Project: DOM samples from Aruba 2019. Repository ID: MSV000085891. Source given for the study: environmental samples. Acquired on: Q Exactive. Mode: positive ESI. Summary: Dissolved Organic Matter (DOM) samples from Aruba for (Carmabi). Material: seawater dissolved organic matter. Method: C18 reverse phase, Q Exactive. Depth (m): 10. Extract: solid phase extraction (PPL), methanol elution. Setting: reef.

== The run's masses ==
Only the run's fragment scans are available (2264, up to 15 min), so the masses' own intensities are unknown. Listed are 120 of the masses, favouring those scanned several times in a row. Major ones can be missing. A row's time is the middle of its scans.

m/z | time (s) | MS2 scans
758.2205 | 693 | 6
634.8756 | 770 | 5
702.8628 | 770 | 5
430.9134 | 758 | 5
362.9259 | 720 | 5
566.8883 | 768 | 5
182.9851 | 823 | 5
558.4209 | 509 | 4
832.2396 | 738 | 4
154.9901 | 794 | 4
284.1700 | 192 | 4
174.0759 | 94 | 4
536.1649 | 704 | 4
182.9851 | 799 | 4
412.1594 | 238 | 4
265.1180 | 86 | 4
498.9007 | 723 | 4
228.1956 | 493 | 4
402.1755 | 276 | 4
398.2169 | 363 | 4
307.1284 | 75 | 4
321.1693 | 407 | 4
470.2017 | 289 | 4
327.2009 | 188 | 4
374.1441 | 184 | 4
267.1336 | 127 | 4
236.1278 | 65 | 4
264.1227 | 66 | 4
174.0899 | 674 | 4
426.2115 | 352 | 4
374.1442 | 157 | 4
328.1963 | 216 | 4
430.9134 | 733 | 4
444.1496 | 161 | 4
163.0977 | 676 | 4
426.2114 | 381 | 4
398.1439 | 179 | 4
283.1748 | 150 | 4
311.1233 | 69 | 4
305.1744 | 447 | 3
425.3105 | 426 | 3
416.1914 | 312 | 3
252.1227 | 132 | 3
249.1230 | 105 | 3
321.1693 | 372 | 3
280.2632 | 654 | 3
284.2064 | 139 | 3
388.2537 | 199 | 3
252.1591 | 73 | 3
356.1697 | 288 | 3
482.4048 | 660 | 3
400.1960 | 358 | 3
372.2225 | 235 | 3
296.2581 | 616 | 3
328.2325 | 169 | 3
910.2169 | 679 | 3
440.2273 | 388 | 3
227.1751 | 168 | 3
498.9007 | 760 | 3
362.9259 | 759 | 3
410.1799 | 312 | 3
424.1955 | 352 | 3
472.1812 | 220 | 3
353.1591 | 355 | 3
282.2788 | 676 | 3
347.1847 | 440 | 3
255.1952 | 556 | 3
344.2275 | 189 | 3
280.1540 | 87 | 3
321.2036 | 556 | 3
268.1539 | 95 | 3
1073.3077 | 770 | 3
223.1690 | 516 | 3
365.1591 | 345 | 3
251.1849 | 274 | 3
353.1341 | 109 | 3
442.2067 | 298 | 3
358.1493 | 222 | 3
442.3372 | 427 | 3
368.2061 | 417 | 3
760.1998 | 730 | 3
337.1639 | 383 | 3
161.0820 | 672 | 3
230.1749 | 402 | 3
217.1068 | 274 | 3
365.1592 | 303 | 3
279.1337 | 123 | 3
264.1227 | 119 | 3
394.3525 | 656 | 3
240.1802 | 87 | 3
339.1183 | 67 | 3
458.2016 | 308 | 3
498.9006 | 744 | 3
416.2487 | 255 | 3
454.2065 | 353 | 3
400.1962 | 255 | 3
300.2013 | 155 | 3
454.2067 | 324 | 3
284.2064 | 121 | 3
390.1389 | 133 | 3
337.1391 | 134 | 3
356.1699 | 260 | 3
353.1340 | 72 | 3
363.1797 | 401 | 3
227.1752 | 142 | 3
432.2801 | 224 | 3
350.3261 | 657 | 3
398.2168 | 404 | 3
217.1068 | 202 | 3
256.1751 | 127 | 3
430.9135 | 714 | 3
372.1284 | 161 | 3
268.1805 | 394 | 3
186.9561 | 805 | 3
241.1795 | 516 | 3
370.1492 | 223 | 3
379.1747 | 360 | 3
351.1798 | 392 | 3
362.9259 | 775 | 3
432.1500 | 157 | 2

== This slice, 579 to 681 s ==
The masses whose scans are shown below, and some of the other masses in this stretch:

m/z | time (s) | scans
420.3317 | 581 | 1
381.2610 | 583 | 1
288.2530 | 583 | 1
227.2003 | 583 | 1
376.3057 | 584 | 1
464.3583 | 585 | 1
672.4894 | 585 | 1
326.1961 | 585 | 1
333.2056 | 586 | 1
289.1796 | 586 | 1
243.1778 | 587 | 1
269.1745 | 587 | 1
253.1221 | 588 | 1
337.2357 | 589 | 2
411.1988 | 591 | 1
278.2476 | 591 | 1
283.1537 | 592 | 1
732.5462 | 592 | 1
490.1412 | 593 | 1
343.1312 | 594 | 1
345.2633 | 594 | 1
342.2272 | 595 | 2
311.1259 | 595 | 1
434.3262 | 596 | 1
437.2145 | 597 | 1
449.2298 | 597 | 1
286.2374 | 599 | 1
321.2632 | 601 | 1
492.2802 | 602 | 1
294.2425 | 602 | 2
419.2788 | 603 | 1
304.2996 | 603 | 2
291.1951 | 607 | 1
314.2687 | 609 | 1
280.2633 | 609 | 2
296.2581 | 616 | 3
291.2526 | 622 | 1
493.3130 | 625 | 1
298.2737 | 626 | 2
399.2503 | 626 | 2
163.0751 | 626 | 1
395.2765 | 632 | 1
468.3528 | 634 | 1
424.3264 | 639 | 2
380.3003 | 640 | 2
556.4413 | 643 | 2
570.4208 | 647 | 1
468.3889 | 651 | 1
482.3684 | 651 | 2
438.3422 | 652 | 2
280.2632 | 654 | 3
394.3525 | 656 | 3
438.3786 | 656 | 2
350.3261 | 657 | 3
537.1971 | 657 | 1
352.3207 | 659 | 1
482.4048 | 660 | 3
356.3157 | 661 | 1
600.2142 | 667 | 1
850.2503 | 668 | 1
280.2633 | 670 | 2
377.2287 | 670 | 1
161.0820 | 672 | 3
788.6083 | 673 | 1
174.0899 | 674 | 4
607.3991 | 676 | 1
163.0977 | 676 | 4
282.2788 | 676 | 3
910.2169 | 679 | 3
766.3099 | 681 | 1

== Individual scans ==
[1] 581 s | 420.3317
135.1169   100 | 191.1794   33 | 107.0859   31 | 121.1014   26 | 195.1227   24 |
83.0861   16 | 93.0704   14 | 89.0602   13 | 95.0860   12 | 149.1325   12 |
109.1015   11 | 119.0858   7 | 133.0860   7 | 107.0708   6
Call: Likely formula C22H42O6 ([M+NH4]+, ion C22H46NO6+). Estimated probability 0.89.
Annotated peaks: 195.1227 C8H19O5+; 191.1794 C14H23+; 149.1325 C11H17+; 135.1169 C10H15+; 121.1014 C9H13+; 119.0858 C9H11+; 109.1015 C8H13+; 107.0859 C8H11+; 107.0708 C4H11O3+; 95.0860 C7H11+; 93.0704 C7H9+; 83.0861 C6H11+

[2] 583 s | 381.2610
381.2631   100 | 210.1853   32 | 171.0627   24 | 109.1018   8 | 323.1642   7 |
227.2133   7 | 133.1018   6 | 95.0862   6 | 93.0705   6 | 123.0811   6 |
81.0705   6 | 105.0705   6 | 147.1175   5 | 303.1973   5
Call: Likely formula C20H38O5 ([M+Na]+, ion C20H38NaO5+). This ion alone may not settle the call. Estimated probability 0.83.
Annotated peaks: 381.2631 C20H38NaO5+ (precursor); 171.0627 C6H12NaO4+; 147.1175 C11H15+; 133.1018 C10H13+; 123.0811 C8H11O+; 109.1018 C8H13+; 105.0705 C8H9+; 95.0862 C7H11+; 93.0705 C7H9+; 81.0705 C6H9+

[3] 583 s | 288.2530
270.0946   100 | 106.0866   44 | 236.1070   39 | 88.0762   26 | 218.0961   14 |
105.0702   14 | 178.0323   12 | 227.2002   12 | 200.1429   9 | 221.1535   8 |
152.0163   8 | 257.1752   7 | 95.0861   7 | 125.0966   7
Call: Tentative composition C16H34NO3+.

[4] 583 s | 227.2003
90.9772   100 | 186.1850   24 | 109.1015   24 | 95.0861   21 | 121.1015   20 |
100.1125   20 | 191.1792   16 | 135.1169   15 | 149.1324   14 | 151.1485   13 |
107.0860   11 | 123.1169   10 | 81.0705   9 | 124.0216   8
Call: Likely formula C14H26O2 ([M+H]+, ion C14H27O2+).

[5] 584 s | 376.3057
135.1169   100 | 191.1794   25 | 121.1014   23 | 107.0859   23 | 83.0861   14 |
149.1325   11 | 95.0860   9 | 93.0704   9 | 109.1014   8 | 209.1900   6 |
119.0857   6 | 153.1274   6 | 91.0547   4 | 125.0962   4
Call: Elutes with scan 2, and together they fit one molecule, C20H38O5, as [M+Na]+ there and [M+NH4]+ here. The ion is then C20H42NO5+.
Annotated peaks: 191.1794 C14H23+; 153.1274 C10H17O+; 149.1325 C11H17+; 135.1169 C10H15+; 125.0962 C8H13O+; 121.1014 C9H13+; 119.0857 C9H11+; 109.1014 C8H13+; 107.0859 C8H11+; 95.0860 C7H11+; 93.0704 C7H9+; 91.0547 C7H7+; 83.0861 C6H11+

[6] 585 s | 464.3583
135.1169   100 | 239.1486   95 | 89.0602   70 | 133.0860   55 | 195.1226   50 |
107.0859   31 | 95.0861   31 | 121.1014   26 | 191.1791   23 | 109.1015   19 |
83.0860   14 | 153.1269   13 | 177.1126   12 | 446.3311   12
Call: Likely formula C24H46O7 ([M+NH4]+, ion C24H50NO7+). This scan alone may not settle the call. Estimated probability 0.80.
Annotated peaks: 239.1486 C10H23O6+; 195.1226 C8H19O5+; 191.1791 C14H23+; 153.1269 C10H17O+; 135.1169 C10H15+; 121.1014 C9H13+; 109.1015 C8H13+; 107.0859 C8H11+; 95.0861 C7H11+; 83.0860 C6H11+

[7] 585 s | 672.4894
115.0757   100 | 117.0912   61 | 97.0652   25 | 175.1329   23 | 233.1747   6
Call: Likely formula C33H66O12 ([M+NH4]+, ion C33H70NO12+). Estimated probability 0.85.
Ranked candidates for C33H66O12 [M+NH4]+: CC(O)COC(C)COC(C)COC(C)COC(C)COC(C)COC(C)COC(C)COC(C)COC(C)COCC1CO1 (in silico) (13%); none of these (87%)
Annotated peaks: 233.1747 C12H25O4+; 175.1329 C9H19O3+; 117.0912 C6H13O2+; 115.0757 C6H11O2+; 97.0652 C6H9O+

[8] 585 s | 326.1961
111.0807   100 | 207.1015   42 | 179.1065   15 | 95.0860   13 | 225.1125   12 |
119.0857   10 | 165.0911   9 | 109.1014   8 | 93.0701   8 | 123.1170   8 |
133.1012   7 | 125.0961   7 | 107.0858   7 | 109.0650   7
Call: Likely formula C17H24O5 ([M+NH4]+, ion C17H28NO5+). Estimated probability 0.78.
Annotated peaks: 225.1125 C12H17O4+; 207.1015 C12H15O3+; 179.1065 C11H15O2+; 165.0911 C10H13O2+; 133.1012 C10H13+; 125.0961 C8H13O+; 123.1170 C9H15+; 119.0857 C9H11+; 111.0807 C7H11O+; 109.1014 C8H13+; 109.0650 C7H9O+; 107.0858 C8H11+; 95.0860 C7H11+; 93.0701 C7H9+

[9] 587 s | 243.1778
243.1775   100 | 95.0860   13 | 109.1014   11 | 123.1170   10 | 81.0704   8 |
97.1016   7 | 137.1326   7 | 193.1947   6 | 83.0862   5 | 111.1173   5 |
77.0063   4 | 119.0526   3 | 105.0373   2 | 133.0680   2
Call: Likely formula C14H26OS ([M+H]+, ion C14H27OS+). Estimated probability 0.77.
Annotated peaks: 243.1775 C14H27OS+ (precursor); 193.1947 C14H25+ loss of H2OS; 137.1326 C10H17+; 133.0680 C6H13OS+; 123.1170 C9H15+; 119.0526 C5H11OS+; 111.1173 C8H15+; 109.1014 C8H13+; 105.0373 C4H9OS+; 97.1016 C7H13+; 95.0860 C7H11+; 83.0862 C6H11+; 81.0704 C6H9+; 77.0063 C2H5OS+

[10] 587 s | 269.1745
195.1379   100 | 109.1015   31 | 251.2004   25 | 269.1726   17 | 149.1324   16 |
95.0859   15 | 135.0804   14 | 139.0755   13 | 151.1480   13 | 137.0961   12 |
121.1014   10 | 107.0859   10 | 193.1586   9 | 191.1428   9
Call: Likely formula C15H24O4 ([M+H]+, ion C15H25O4+). Estimated probability 0.90.
Annotated peaks: 269.1726 C15H25O4+ (precursor); 195.1379 C12H19O2+ loss of C3H6O2; 193.1586 C13H21O+ loss of C2H4O3; 191.1428 C13H19O+ loss of C2H6O3; 151.1480 C11H19+; 149.1324 C11H17+; 139.0755 C8H11O2+; 137.0961 C9H13O+; 135.0804 C9H11O+; 121.1014 C9H13+; 109.1015 C8H13+; 107.0859 C8H11+; 95.0859 C7H11+

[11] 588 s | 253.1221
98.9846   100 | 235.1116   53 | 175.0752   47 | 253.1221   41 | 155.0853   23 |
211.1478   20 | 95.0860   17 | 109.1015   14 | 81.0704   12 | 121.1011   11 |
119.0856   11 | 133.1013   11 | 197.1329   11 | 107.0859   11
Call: Likely formula C17H16O2 ([M+H]+, ion C17H17O2+). Estimated probability 0.83.
Annotated peaks: 253.1221 C17H17O2+ (precursor); 235.1116 C17H15O+ loss of H2O; 197.1329 C15H17+ loss of C2O2; 175.0752 C11H11O2+ loss of C6H6; 155.0853 C12H11+ loss of C5H6O2; 133.1013 C10H13+; 121.1011 C9H13+; 119.0856 C9H11+; 107.0859 C8H11+; 95.0860 C7H11+; 81.0704 C6H9+

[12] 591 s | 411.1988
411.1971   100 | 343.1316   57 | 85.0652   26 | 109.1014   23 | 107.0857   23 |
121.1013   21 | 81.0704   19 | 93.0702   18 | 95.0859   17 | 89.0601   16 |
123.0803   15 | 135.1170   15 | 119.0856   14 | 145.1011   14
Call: Likely formula C19H32O8 ([M+Na]+, ion C19H32NaO8+). This ion alone may not settle the call. Estimated probability 0.81.
Annotated peaks: 411.1971 C19H32NaO8+ (precursor); 145.1011 C11H13+; 135.1170 C10H15+; 123.0803 C8H11O+; 121.1013 C9H13+; 119.0856 C9H11+; 109.1014 C8H13+; 107.0857 C8H11+; 95.0859 C7H11+; 93.0702 C7H9+; 89.0601 C4H9O2+; 85.0652 C5H9O+; 81.0704 C6H9+

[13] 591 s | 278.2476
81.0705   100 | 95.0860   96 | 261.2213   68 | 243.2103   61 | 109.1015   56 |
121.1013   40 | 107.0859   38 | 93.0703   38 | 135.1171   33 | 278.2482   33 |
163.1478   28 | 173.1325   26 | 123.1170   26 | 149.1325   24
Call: Likely the lipid FA 18:3 amide (C18H31NO, [M+H]+). Estimated probability 0.78.
Annotated peaks: 278.2482 C18H32NO+ (precursor); 261.2213 C18H29O+ loss of NH3; 243.2103 C18H27+ loss of H2O + NH3; 163.1478 C12H19+; 149.1325 C11H17+; 135.1171 C10H15+; 123.1170 C9H15+; 121.1013 C9H13+; 109.1015 C8H13+; 107.0859 C8H11+; 95.0860 C7H11+; 93.0703 C7H9+; 81.0705 C6H9+

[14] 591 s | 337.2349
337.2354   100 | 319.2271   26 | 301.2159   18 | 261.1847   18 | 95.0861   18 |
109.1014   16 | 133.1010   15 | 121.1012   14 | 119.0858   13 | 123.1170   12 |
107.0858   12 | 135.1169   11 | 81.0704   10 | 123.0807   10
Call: Tentative composition C18H34NaO4+. This ion alone may not settle the call. Estimated probability 0.89.
Annotated peaks: 337.2354 C18H34NaO4+ (precursor); 135.1169 C10H15+; 133.1010 C10H13+; 123.1170 C9H15+; 123.0807 C8H11O+; 121.1012 C9H13+; 119.0858 C9H11+; 109.1014 C8H13+; 107.0858 C8H11+; 95.0861 C7H11+; 81.0704 C6H9+

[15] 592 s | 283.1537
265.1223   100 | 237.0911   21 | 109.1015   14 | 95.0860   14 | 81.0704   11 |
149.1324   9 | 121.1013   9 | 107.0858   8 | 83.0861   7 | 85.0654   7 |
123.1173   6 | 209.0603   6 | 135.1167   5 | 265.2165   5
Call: Likely formula C15H22O5 ([M+H]+, ion C15H23O5+). Much of the strong signal is not assigned to this ion.

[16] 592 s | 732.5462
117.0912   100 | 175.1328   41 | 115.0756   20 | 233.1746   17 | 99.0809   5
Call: Likely PPG (12), CC(O)COC(C)COC(C)COC(C)COC(C)COC(C)COC(C)COC(C)COC(C)COC(C)COC(C)COC(C)CO (C36H74O13, [M+NH4]+). Estimated probability 0.89. Likely class: Organooxygen compounds.
Ranked candidates for C36H74O13 [M+NH4]+: PPG (12), CC(O)COC(C)COC(C)COC(C)COC(C)COC(C)COC(C)COC(C)COC(C)COC(C)COC(C)COC(C)CO (89%); none of these (11%)
Annotated peaks: 233.1746 C12H25O4+; 175.1328 C9H19O3+; 117.0912 C6H13O2+; 115.0756 C6H11O2+; 99.0809 C6H11O+

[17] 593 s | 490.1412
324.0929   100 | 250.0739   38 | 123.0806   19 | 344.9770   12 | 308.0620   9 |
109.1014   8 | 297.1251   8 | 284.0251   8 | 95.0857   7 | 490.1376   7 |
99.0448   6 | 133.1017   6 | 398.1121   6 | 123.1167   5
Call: By mass alone: 133.1017 C10H13+, 123.0806 C8H11O+, 109.1014 C8H13+, 95.0857 C7H11+. No formula scored well. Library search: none.

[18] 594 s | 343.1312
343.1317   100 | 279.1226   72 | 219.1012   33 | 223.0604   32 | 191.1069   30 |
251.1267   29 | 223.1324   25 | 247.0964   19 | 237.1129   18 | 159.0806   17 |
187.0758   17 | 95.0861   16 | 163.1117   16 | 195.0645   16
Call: Likely calcium adduct ion: CaC11H28N2O5Cl+. Estimated probability 0.53.

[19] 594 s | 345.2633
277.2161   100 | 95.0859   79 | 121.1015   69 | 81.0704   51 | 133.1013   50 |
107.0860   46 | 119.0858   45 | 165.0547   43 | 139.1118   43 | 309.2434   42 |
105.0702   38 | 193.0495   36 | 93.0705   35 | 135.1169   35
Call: A weak lead: FA 18:1;O3 methyl ester, C19H36O5, [M+H]+. Estimated probability 0.51.
Annotated peaks: 309.2434 C19H33O3+ loss of 2 H2O; 277.2161 C18H29O2+; 139.1118 C9H15O+; 135.1169 C10H15+; 133.1013 C10H13+; 121.1015 C9H13+; 119.0858 C9H11+; 107.0860 C8H11+; 105.0702 C8H9+; 95.0859 C7H11+; 93.0705 C7H9+; 81.0704 C6H9+

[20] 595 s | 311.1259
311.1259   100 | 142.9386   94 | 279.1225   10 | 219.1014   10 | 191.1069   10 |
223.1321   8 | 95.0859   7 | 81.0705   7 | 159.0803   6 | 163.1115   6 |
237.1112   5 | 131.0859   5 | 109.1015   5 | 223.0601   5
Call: By mass alone: 163.1115 C11H15O+, 159.0803 C11H11O+, 131.0859 C10H11+, 109.1015 C8H13+, 95.0859 C7H11+. No formula scored well. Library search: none.

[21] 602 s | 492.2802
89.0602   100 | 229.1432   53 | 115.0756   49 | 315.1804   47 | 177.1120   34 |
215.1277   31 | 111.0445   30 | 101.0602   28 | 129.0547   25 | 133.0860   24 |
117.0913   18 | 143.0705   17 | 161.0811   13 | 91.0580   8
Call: Tentative composition C23H42NO10+. Estimated probability 0.60.
Annotated peaks: 315.1804 C16H27O6+; 229.1432 C12H21O4+; 215.1277 C11H19O4+; 177.1120 C8H17O4+; 161.0811 C7H13O4+; 143.0705 C7H11O3+; 133.0860 C6H13O3+; 129.0547 C6H9O3+; 117.0913 C6H13O2+; 115.0756 C6H11O2+; 111.0445 C6H7O2+; 101.0602 C5H9O2+; 89.0602 C4H9O2+

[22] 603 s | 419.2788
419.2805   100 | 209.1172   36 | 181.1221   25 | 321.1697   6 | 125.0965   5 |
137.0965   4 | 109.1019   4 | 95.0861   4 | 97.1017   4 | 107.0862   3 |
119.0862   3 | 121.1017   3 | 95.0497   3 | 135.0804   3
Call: Likely smenopyrone, CCc1oc(C(C)C(O)C(C)C2=C(C)C(=O)C(C)C(C(C)CC)O2)c(C)c(=O)c1C or a close isomer (C25H38O5, [M+H]+). Estimated probability 0.77. Likely class: Prenol lipids.
Ranked candidates for C25H38O5 [M+H]+: smenopyrone, CCc1oc(C(C)C(O)C(C)C2=C(C)C(=O)C(C)C(C(C)CC)O2)c(C)c(=O)c1C (39%); none of these (61%)
Annotated peaks: 419.2805 C25H39O5+ (precursor); 321.1697 C18H25O5+ loss of C7H14; 209.1172 C12H17O3+; 181.1221 C11H17O2+; 137.0965 C9H13O+; 135.0804 C9H11O+; 125.0965 C8H13O+; 121.1017 C9H13+; 119.0862 C9H11+; 109.1019 C8H13+; 107.0862 C8H11+; 97.1017 C7H13+; 95.0861 C7H11+; 95.0497 C6H7O+

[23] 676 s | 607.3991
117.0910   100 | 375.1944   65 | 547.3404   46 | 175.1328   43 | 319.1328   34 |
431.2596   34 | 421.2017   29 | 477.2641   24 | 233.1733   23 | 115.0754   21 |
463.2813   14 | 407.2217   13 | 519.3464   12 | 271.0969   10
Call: By mass alone: 117.0910 C6H13O2+, 115.0754 C6H11O2+. No formula scored well. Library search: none.

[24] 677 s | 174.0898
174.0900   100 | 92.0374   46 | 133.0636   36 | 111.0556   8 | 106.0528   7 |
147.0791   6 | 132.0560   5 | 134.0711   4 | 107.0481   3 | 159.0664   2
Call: Losses from the precursor: HCN to 147.0791. By mass alone: 134.0711 C7H8N3+, 132.0560 C7H6N3+. No formula scored well. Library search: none.

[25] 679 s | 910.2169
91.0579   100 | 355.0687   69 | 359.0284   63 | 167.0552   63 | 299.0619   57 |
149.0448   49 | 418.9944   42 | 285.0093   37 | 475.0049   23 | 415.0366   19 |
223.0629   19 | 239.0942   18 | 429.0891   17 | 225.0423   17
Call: Reads as siloxane background ion. Estimated probability 0.95.

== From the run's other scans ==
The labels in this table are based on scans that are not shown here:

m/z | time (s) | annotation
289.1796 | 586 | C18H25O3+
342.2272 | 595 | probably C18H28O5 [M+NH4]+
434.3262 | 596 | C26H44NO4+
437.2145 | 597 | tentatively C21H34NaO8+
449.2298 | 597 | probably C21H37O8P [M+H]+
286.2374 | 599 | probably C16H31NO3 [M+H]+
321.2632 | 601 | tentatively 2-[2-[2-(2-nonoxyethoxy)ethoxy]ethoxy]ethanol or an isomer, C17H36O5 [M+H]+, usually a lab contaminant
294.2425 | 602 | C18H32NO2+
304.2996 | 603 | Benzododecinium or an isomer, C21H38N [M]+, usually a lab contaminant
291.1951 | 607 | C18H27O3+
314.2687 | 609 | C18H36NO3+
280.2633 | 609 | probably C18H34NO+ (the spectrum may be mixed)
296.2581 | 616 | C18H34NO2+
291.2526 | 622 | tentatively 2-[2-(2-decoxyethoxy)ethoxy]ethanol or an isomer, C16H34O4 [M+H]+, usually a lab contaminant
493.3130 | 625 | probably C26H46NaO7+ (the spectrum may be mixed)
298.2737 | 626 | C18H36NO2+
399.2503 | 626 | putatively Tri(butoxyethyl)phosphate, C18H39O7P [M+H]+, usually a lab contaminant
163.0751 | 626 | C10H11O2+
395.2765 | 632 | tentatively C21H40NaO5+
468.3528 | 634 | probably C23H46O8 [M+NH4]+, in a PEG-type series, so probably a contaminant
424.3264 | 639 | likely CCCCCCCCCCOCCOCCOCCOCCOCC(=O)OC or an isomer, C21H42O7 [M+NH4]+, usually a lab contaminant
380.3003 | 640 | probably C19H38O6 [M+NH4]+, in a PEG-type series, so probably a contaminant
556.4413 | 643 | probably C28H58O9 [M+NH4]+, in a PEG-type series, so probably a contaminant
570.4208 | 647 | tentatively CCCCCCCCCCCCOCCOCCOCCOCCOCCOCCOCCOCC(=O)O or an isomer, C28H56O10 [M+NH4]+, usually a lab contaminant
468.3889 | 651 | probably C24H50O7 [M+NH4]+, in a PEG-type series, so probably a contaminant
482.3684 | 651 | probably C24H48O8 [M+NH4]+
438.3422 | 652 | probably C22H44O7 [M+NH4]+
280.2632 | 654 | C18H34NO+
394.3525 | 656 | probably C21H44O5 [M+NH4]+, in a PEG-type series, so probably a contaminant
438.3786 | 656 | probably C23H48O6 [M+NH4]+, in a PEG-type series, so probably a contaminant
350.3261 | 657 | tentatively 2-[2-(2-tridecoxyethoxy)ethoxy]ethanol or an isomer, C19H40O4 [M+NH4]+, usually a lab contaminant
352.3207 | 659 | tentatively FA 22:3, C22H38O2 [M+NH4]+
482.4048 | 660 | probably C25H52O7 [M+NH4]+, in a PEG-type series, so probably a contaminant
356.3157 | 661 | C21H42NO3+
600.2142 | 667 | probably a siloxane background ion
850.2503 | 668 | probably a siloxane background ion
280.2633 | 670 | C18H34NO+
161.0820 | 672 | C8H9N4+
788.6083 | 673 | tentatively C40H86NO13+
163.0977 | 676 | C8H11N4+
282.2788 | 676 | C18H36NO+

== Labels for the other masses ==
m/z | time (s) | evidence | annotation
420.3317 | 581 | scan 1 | probably C22H42O6 [M+NH4]+, in a PEG-type series, so probably a contaminant
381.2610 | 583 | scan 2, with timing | probably [M+Na]+ of the molecule that gives 376.3057 (C20H38O5), in a PEG-type series, so probably a contaminant
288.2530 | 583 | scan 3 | tentatively C16H34NO3+, in a PEG-type series, so probably a contaminant
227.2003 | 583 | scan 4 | probably C14H26O2 [M+H]+
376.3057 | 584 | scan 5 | probably C20H38O5 [M+NH4]+, in a PEG-type series, so probably a contaminant
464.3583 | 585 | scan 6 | probably C24H46O7 [M+NH4]+, in a PEG-type series, so probably a contaminant
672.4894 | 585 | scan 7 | probably C33H66O12 [M+NH4]+
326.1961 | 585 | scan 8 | probably C17H24O5 [M+NH4]+
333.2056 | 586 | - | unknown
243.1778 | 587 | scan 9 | probably C14H26OS [M+H]+
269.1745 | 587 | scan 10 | probably C15H24O4 [M+H]+
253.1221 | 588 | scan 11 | probably C17H16O2 [M+H]+
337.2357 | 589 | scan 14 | tentatively C18H34NaO4+
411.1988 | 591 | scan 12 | probably C19H32O8 [M+Na]+
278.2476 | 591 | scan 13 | likely FA 18:3 amide, C18H31NO [M+H]+
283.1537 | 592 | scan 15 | probably C15H22O5 [M+H]+ (the spectrum may be mixed)
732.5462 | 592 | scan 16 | likely PPG (12), C36H74O13 [M+NH4]+, usually a lab contaminant
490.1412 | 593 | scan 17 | unknown
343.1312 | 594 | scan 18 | probably a calcium adduct ion
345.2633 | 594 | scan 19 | tentatively FA 18:1;O3 methyl ester, C19H36O5 [M+H]+
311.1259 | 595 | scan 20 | unknown
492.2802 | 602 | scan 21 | tentatively C23H42NO10+
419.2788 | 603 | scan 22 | likely smenopyrone or an isomer, C25H38O5 [M+H]+
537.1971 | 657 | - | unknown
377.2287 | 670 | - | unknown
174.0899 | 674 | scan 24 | unknown
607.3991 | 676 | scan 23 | unknown
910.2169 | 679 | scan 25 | probably a siloxane background ion
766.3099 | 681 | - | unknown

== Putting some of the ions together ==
- At 584 s, 2 masses probably come from one molecule, C20H38O5, in a PEG-type series, so probably a contaminant: 376.3057 [M+NH4]+ and 381.2610 [M+Na]+.